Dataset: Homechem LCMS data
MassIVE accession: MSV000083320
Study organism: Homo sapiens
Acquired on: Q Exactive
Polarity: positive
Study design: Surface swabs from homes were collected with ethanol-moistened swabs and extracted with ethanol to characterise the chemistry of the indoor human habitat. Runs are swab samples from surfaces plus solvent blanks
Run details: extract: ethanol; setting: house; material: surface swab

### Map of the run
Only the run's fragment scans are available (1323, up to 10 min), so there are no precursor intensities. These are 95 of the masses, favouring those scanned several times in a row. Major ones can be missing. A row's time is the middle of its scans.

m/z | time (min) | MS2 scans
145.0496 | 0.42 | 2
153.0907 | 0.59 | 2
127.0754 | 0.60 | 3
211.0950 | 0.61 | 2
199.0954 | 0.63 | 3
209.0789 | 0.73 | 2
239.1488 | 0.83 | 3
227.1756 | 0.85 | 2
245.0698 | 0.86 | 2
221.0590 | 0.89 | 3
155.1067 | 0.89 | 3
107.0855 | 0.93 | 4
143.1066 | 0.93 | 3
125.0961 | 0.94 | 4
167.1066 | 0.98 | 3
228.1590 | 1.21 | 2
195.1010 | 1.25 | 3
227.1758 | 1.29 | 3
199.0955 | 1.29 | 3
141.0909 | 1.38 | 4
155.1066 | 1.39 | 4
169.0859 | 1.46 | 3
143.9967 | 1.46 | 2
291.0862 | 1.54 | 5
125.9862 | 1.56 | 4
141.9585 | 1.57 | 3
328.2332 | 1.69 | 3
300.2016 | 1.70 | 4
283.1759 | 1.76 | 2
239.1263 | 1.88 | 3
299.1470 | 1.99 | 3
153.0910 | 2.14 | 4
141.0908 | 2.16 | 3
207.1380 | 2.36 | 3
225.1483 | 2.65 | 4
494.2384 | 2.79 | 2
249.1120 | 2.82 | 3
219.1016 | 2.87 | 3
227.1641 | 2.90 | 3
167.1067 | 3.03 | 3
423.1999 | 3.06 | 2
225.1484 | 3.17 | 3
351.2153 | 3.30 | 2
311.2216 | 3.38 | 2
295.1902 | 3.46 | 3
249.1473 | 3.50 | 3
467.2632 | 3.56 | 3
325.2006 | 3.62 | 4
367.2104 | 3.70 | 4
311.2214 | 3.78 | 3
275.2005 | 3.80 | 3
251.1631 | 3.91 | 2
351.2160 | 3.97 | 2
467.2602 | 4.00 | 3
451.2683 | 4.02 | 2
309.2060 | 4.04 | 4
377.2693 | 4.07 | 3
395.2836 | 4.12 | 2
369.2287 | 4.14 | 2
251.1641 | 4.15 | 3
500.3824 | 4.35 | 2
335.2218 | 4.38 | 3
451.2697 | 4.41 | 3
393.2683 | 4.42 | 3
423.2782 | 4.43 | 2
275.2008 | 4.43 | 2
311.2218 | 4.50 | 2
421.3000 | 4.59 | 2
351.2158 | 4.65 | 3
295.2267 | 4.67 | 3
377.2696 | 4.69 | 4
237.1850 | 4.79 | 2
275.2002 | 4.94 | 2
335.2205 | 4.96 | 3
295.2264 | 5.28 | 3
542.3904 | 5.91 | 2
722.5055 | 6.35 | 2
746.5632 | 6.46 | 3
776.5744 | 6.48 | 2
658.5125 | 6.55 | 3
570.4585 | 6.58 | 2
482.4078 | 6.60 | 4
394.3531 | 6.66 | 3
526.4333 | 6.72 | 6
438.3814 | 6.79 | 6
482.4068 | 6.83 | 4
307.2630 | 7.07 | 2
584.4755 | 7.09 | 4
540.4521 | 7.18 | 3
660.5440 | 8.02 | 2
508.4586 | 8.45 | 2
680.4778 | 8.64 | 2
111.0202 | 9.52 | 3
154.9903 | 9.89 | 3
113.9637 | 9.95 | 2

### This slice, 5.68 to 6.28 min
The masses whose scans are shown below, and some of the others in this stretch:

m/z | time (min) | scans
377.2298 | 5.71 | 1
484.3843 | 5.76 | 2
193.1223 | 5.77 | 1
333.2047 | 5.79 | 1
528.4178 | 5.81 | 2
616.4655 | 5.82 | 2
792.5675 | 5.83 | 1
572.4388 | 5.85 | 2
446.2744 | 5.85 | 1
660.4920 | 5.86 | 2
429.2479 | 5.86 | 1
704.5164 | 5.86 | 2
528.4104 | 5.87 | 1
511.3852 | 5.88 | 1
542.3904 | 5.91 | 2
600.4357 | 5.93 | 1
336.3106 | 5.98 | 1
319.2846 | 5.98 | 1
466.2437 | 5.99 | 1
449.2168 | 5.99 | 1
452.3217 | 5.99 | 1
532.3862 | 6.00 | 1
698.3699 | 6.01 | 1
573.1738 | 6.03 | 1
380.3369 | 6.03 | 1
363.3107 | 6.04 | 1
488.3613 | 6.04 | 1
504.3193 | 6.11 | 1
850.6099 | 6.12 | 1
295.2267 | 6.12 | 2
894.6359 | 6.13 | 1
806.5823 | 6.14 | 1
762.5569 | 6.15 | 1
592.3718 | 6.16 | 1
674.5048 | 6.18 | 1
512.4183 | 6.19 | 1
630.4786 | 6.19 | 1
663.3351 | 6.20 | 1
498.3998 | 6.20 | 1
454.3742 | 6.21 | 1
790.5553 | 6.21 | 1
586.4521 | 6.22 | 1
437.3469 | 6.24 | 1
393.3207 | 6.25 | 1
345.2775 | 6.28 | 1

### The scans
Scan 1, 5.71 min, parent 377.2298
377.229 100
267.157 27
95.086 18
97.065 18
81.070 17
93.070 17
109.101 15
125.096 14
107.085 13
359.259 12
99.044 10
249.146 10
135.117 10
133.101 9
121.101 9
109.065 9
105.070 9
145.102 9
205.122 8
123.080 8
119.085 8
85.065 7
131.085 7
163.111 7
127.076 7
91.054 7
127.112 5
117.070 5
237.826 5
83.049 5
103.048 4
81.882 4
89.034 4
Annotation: Ion formula C20H34NaO5+; adduct and structure open. This ion alone may not settle the call.

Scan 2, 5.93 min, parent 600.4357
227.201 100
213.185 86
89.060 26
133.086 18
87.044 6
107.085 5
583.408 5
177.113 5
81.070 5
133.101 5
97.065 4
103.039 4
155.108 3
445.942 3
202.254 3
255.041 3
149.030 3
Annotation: Low-mass fragments fit 133.086 C6H13O3+, 107.085 C8H11+, 89.060 C4H9O2+, 87.044 C4H7O2+. Often a marker: 133.086 (polyethylene glycol unit), 89.060 (polyethylene glycol unit); isomers are possible.

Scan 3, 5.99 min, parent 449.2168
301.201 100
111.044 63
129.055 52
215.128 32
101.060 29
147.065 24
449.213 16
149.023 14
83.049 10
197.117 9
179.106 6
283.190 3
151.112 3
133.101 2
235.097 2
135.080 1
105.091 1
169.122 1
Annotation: Assigned ions: 301.201 C16H29O5+, 111.044 C6H7O2+. Best ion formula, uncertain: C24H33O8+.

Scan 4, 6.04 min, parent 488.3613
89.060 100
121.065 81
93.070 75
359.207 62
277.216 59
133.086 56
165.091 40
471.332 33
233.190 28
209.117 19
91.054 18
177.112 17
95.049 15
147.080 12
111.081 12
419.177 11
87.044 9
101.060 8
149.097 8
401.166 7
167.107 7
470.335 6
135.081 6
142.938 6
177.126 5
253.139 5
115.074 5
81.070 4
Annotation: Low-mass fragments fit 165.091 C10H13O2+, 133.086 C6H13O3+, 121.065 C8H9O+, 93.070 C7H9+, 89.060 C4H9O2+. Often a marker: 133.086 (polyethylene glycol unit), 89.060 (polyethylene glycol unit); isomers are possible.

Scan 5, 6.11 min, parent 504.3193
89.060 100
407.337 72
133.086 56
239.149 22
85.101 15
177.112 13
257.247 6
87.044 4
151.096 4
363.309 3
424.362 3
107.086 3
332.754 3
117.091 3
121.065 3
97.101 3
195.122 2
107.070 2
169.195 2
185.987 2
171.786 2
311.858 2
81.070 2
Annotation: Fragment formulas: 407.337 C22H47O6+, 239.149 C10H23O6+, 177.112 C8H17O4+, 133.086 C6H13O3+, 89.060 C4H9O2+, 85.101 C6H13+. [M+NH4]+ of C22H46O9S; probably C12-alkyl-5-ethoxy-sulfate, CCCCCCCCCCCCOCCOCCOCCOCCOCCOS(=O)(=O)O or a near isomer. Class: Organic sulfuric acids and derivatives.

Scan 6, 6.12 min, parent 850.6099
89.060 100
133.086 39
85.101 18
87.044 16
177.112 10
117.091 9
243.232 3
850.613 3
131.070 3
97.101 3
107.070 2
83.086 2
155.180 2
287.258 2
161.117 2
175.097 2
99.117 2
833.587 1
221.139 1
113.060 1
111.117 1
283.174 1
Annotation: Tentatively CCCCCCCCCCCOCCOCCOCCOCCOCCOCCOCCOCCOCCOCCOCCOCCOCCOCCOCCO or a related isomer (C41H84O16, [M+NH4]+).
Chance of each structure for C41H84O16 [M+NH4]+:
- 0.40 CCCCCCCCCCCOCCOCCOCCOCCOCCOCCOCCOCCOCCOCCOCCOCCOCCOCCOCCO
- 0.60 none of these

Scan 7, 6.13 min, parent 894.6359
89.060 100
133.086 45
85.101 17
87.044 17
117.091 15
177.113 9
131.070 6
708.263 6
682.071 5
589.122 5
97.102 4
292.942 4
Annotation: Peaks explained: 133.086 C6H13O3+, 89.060 C4H9O2+, 87.044 C4H7O2+, 85.101 C6H13+. Tentatively CCCCCCCCCCCOCCOCCOCCOCCOCCOCCOCCOCCOCCOCCOCCOCCOCCOCCOCCOCCO or a related isomer (C43H88O17, [M+NH4]+).

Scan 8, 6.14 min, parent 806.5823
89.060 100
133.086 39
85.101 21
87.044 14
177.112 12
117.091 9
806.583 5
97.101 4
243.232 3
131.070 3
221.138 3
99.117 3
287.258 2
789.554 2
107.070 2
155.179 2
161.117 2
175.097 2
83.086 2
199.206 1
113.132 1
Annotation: Assigned ions: 133.086 C6H13O3+, 89.060 C4H9O2+, 87.044 C4H7O2+, 85.101 C6H13+. Ion C39H84NO15+, likely [M+NH4]+ of C39H80O15; structure open. Class: Organooxygen compounds.

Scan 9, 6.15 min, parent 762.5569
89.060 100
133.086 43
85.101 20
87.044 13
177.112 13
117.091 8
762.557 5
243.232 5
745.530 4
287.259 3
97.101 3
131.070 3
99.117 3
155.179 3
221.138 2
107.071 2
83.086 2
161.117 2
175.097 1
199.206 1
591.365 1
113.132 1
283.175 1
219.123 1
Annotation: Ion C37H80NO14+, likely [M+NH4]+ of C37H76O14; structure open. Class: Organooxygen compounds.
Chance of each structure for C37H76O14 [M+NH4]+:
- 0.46 CCCCCCCCCCCOCCOCCOCCOCCOCCOCCOCCOCCOCCOCCOCCOCCOCCO
- 0.54 none of these

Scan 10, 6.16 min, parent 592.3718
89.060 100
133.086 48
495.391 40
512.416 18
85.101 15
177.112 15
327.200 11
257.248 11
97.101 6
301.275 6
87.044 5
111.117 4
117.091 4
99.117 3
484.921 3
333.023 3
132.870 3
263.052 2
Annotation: Mass differences fit SO3 to 512.416. Fragments: 133.086 C6H13O3+, 89.060 C4H9O2+. Tentatively CCCCCCCCCCCCOCCOCCOCCOCCOCCOCCOCCOS(=O)(=O)O or a related isomer (C26H54O11S, [M+NH4]+).

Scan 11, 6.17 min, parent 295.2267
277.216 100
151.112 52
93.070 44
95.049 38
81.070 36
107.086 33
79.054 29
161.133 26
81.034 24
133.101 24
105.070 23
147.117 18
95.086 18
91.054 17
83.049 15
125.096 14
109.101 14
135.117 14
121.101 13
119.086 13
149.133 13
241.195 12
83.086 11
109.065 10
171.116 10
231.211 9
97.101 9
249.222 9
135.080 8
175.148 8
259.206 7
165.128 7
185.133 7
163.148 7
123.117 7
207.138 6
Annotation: Mass differences fit H2O to 277.216, 3 H2O to 241.195. Fragments: 277.216 C18H29O2+, 151.112 C10H15O+, 95.049 C6H7O+, 93.070 C7H9+. Ion C18H31O3+, likely [M+H]+ of C18H30O3; structure open.

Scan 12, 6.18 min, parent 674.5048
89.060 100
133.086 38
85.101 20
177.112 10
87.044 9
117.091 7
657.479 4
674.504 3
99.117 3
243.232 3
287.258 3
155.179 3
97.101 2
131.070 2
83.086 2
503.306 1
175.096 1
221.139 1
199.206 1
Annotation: Assigned product ions: 133.086 C6H13O3+, 89.060 C4H9O2+. Tentatively CCCCCCCCCCCOCCOCCOCCOCCOCCOCCOCCOCCOCCOCCOCCO or a related isomer (C33H68O12, [M+NH4]+).

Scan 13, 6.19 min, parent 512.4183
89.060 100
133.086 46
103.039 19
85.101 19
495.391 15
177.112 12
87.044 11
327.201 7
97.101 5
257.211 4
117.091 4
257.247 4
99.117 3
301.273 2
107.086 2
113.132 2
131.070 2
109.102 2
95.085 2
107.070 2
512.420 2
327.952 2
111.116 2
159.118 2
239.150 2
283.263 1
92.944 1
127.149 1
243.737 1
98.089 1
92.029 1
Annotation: Mass differences fit NH3 to 495.391. Fragment formulas: 133.086 C6H13O3+, 103.039 C4H7O3+, 89.060 C4H9O2+, 85.101 C6H13+. Tentatively Dodecylheptaglycol, CCCCCCCCCCCCOCCOCCOCCOCCOCCOCCOCCO or a related isomer (C26H54O8, [M+NH4]+).

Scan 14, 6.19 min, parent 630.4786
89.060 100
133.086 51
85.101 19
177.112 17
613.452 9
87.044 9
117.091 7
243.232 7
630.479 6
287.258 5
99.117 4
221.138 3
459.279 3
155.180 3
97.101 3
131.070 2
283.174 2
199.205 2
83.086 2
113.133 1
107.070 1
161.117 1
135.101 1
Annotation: Assigned ions: 133.086 C6H13O3+, 89.060 C4H9O2+, 85.101 C6H13+. Tentatively CCCCCCCCCCCOCCOCCOCCOCCOCCOCCOCCOCCOCCOCCO or a related isomer (C31H64O11, [M+NH4]+).

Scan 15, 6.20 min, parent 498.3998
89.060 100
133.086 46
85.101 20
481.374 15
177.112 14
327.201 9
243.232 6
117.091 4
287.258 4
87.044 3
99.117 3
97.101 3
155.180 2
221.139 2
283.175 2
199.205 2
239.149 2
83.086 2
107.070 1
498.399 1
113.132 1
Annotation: Mass differences fit NH3 to 481.374. Assigned product ions: 133.086 C6H13O3+, 89.060 C4H9O2+, 85.101 C6H13+. Tentatively CCCCCCCCCCCOCCOCCOCCOCCOCCOCCOCCO or a related isomer (C25H52O8, [M+NH4]+).

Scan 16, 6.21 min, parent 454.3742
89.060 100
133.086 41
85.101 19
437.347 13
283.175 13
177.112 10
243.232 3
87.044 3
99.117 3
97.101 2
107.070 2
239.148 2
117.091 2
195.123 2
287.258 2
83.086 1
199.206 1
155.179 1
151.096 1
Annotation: Mass differences fit NH3 to 437.347. Assigned product ions: 133.086 C6H13O3+, 89.060 C4H9O2+. Tentatively CCCCCCCCCCCOCCOCCOCCOCCOCCOCCO or a related isomer (C23H48O7, [M+NH4]+).

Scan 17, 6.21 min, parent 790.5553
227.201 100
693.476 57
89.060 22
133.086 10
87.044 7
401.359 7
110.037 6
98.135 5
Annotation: Tentatively CCCCCCCCCCCC(=O)OCCOCCOCCOCCOCCOCCOCCOCCOCCOCCOCCOCCOCCO or a related isomer (C38H76O15, [M+NH4]+). This scan alone may not settle the call.

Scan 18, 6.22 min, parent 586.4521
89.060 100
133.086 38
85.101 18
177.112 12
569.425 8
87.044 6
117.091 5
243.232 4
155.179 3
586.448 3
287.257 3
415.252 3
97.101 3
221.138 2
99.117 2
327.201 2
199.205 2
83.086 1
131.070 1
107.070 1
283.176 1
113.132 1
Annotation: Peaks explained: 569.425 C29H61O10+, 177.112 C8H17O4+, 133.086 C6H13O3+, 89.060 C4H9O2+, 87.044 C4H7O2+, 85.101 C6H13+. [M+NH4]+ of C29H60O10; probably CCCCCCCCCCCOCCOCCOCCOCCOCCOCCOCCOCCOCCO or a near isomer.

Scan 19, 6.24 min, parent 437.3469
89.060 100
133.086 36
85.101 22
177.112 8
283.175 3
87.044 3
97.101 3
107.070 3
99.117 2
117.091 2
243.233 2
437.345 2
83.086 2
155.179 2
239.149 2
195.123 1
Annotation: Appears at about the same time as scan 16, and the two masses fit one molecule, C23H48O7, as [M+NH4]+ there and [M+H]+ here. Assigned ions: 177.112 C8H17O4+, 133.086 C6H13O3+, 89.060 C4H9O2+, 85.101 C6H13+. Tentatively CCCCCCCCCCCOCCOCCOCCOCCOCCOCCO or a related isomer (C23H48O7, [M+H]+). Class: Organooxygen compounds.

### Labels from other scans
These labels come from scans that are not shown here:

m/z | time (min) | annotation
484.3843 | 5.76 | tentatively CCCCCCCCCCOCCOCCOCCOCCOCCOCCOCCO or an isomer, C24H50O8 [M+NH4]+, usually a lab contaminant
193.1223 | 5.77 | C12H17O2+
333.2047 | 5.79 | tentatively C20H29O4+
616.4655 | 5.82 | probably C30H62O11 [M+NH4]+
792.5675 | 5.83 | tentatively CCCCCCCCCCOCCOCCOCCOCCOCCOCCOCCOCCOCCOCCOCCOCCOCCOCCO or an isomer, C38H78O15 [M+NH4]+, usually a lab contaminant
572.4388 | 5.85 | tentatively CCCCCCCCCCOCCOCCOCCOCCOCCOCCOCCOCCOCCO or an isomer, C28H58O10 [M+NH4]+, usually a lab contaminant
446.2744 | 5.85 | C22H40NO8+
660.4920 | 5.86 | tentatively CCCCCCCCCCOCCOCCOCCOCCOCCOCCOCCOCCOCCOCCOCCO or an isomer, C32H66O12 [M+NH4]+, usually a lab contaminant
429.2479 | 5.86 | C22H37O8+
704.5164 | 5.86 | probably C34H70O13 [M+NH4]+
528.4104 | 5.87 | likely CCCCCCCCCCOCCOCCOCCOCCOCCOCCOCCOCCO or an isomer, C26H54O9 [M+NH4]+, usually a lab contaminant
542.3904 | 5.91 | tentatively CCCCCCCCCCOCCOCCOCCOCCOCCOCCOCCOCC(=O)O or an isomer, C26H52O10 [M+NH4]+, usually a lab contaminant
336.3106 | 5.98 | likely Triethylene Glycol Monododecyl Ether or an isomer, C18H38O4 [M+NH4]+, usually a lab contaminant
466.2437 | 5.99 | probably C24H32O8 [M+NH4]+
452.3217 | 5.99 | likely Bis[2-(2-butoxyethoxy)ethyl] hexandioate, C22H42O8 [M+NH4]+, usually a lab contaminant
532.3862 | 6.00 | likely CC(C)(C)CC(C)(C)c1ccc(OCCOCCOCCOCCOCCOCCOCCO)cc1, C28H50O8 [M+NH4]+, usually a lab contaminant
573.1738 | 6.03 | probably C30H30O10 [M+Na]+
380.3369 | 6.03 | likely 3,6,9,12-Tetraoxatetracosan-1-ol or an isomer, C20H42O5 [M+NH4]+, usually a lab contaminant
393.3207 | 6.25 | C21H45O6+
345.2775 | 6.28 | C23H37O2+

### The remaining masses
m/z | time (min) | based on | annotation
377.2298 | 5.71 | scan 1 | probably C20H34NaO5+
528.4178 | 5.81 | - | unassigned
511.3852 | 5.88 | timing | probably [M+H]+ of the molecule that gives 528.4104 (likely CCCCCCCCCCOCCOCCOCCOCCOCCOCCOCCOCCO or an isomer), usually a lab contaminant
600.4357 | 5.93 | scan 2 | unassigned
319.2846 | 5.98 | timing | probably [M+H]+ of the molecule that gives 336.3106 (likely Triethylene Glycol Monododecyl Ether or an isomer), usually a lab contaminant
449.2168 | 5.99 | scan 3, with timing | probably [M+H]+ of the molecule that gives 466.2437 (C24H32O8)
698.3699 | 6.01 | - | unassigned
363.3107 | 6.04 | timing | probably [M+H]+ of the molecule that gives 380.3369 (likely 3,6,9,12-Tetraoxatetracosan-1-ol or an isomer), usually a lab contaminant
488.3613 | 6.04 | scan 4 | unassigned
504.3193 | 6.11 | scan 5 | likely C12-alkyl-5-ethoxy-sulfate or an isomer, C22H46O9S [M+NH4]+, usually a lab contaminant
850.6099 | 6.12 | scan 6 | tentatively CCCCCCCCCCCOCCOCCOCCOCCOCCOCCOCCOCCOCCOCCOCCOCCOCCOCCOCCO or an isomer, C41H84O16 [M+NH4]+, usually a lab contaminant
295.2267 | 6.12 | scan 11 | probably C18H30O3 [M+H]+
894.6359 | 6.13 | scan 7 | tentatively CCCCCCCCCCCOCCOCCOCCOCCOCCOCCOCCOCCOCCOCCOCCOCCOCCOCCOCCOCCO or an isomer, C43H88O17 [M+NH4]+, usually a lab contaminant
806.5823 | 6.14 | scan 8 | probably C39H80O15 [M+NH4]+, in a PEG-type series, so probably a contaminant
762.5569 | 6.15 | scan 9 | probably C37H76O14 [M+NH4]+, in a PEG-type series, so probably a contaminant
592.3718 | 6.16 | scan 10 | tentatively CCCCCCCCCCCCOCCOCCOCCOCCOCCOCCOCCOS(=O)(=O)O or an isomer, C26H54O11S [M+NH4]+, usually a lab contaminant
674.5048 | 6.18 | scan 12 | tentatively CCCCCCCCCCCOCCOCCOCCOCCOCCOCCOCCOCCOCCOCCOCCO or an isomer, C33H68O12 [M+NH4]+, usually a lab contaminant
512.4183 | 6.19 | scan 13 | tentatively Dodecylheptaglycol or an isomer, C26H54O8 [M+NH4]+, usually a lab contaminant
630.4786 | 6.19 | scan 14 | tentatively CCCCCCCCCCCOCCOCCOCCOCCOCCOCCOCCOCCOCCOCCO or an isomer, C31H64O11 [M+NH4]+, usually a lab contaminant
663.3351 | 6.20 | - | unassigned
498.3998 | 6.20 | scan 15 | tentatively CCCCCCCCCCCOCCOCCOCCOCCOCCOCCOCCO or an isomer, C25H52O8 [M+NH4]+, usually a lab contaminant
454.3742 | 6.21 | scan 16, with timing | probably [M+NH4]+ of the molecule that gives 437.3469 (tentatively CCCCCCCCCCCOCCOCCOCCOCCOCCOCCO or an isomer), usually a lab contaminant
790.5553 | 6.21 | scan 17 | tentatively CCCCCCCCCCCC(=O)OCCOCCOCCOCCOCCOCCOCCOCCOCCOCCOCCOCCOCCO or an isomer, C38H76O15 [M+NH4]+, usually a lab contaminant
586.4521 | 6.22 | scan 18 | likely CCCCCCCCCCCOCCOCCOCCOCCOCCOCCOCCOCCOCCO or an isomer, C29H60O10 [M+NH4]+, usually a lab contaminant
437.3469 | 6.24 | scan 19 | tentatively CCCCCCCCCCCOCCOCCOCCOCCOCCOCCO or an isomer, C23H48O7 [M+H]+, usually a lab contaminant

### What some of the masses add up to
- At 5.87 min, 2 masses probably come from one molecule, likely CCCCCCCCCCOCCOCCOCCOCCOCCOCCOCCOCCO or an isomer (C26H54O9), usually a lab contaminant: 528.4104 [M+NH4]+ and 511.3852 [M+H]+.
- At 5.98 min, 2 masses probably come from one molecule, likely Triethylene Glycol Monododecyl Ether or an isomer (C18H38O4), usually a lab contaminant: 336.3106 [M+NH4]+ and 319.2846 [M+H]+.
- At 5.99 min, 2 masses probably come from one molecule, C24H32O8: 466.2437 [M+NH4]+ and 449.2168 [M+H]+.
- At 6.03 min, 2 masses probably come from one molecule, likely 3,6,9,12-Tetraoxatetracosan-1-ol or an isomer (C20H42O5), usually a lab contaminant: 380.3369 [M+NH4]+ and 363.3107 [M+H]+.
- At 6.24 min, 2 masses probably come from one molecule, tentatively CCCCCCCCCCCOCCOCCOCCOCCOCCOCCO or an isomer (C23H48O7), usually a lab contaminant: 437.3469 [M+H]+ and 454.3742 [M+NH4]+.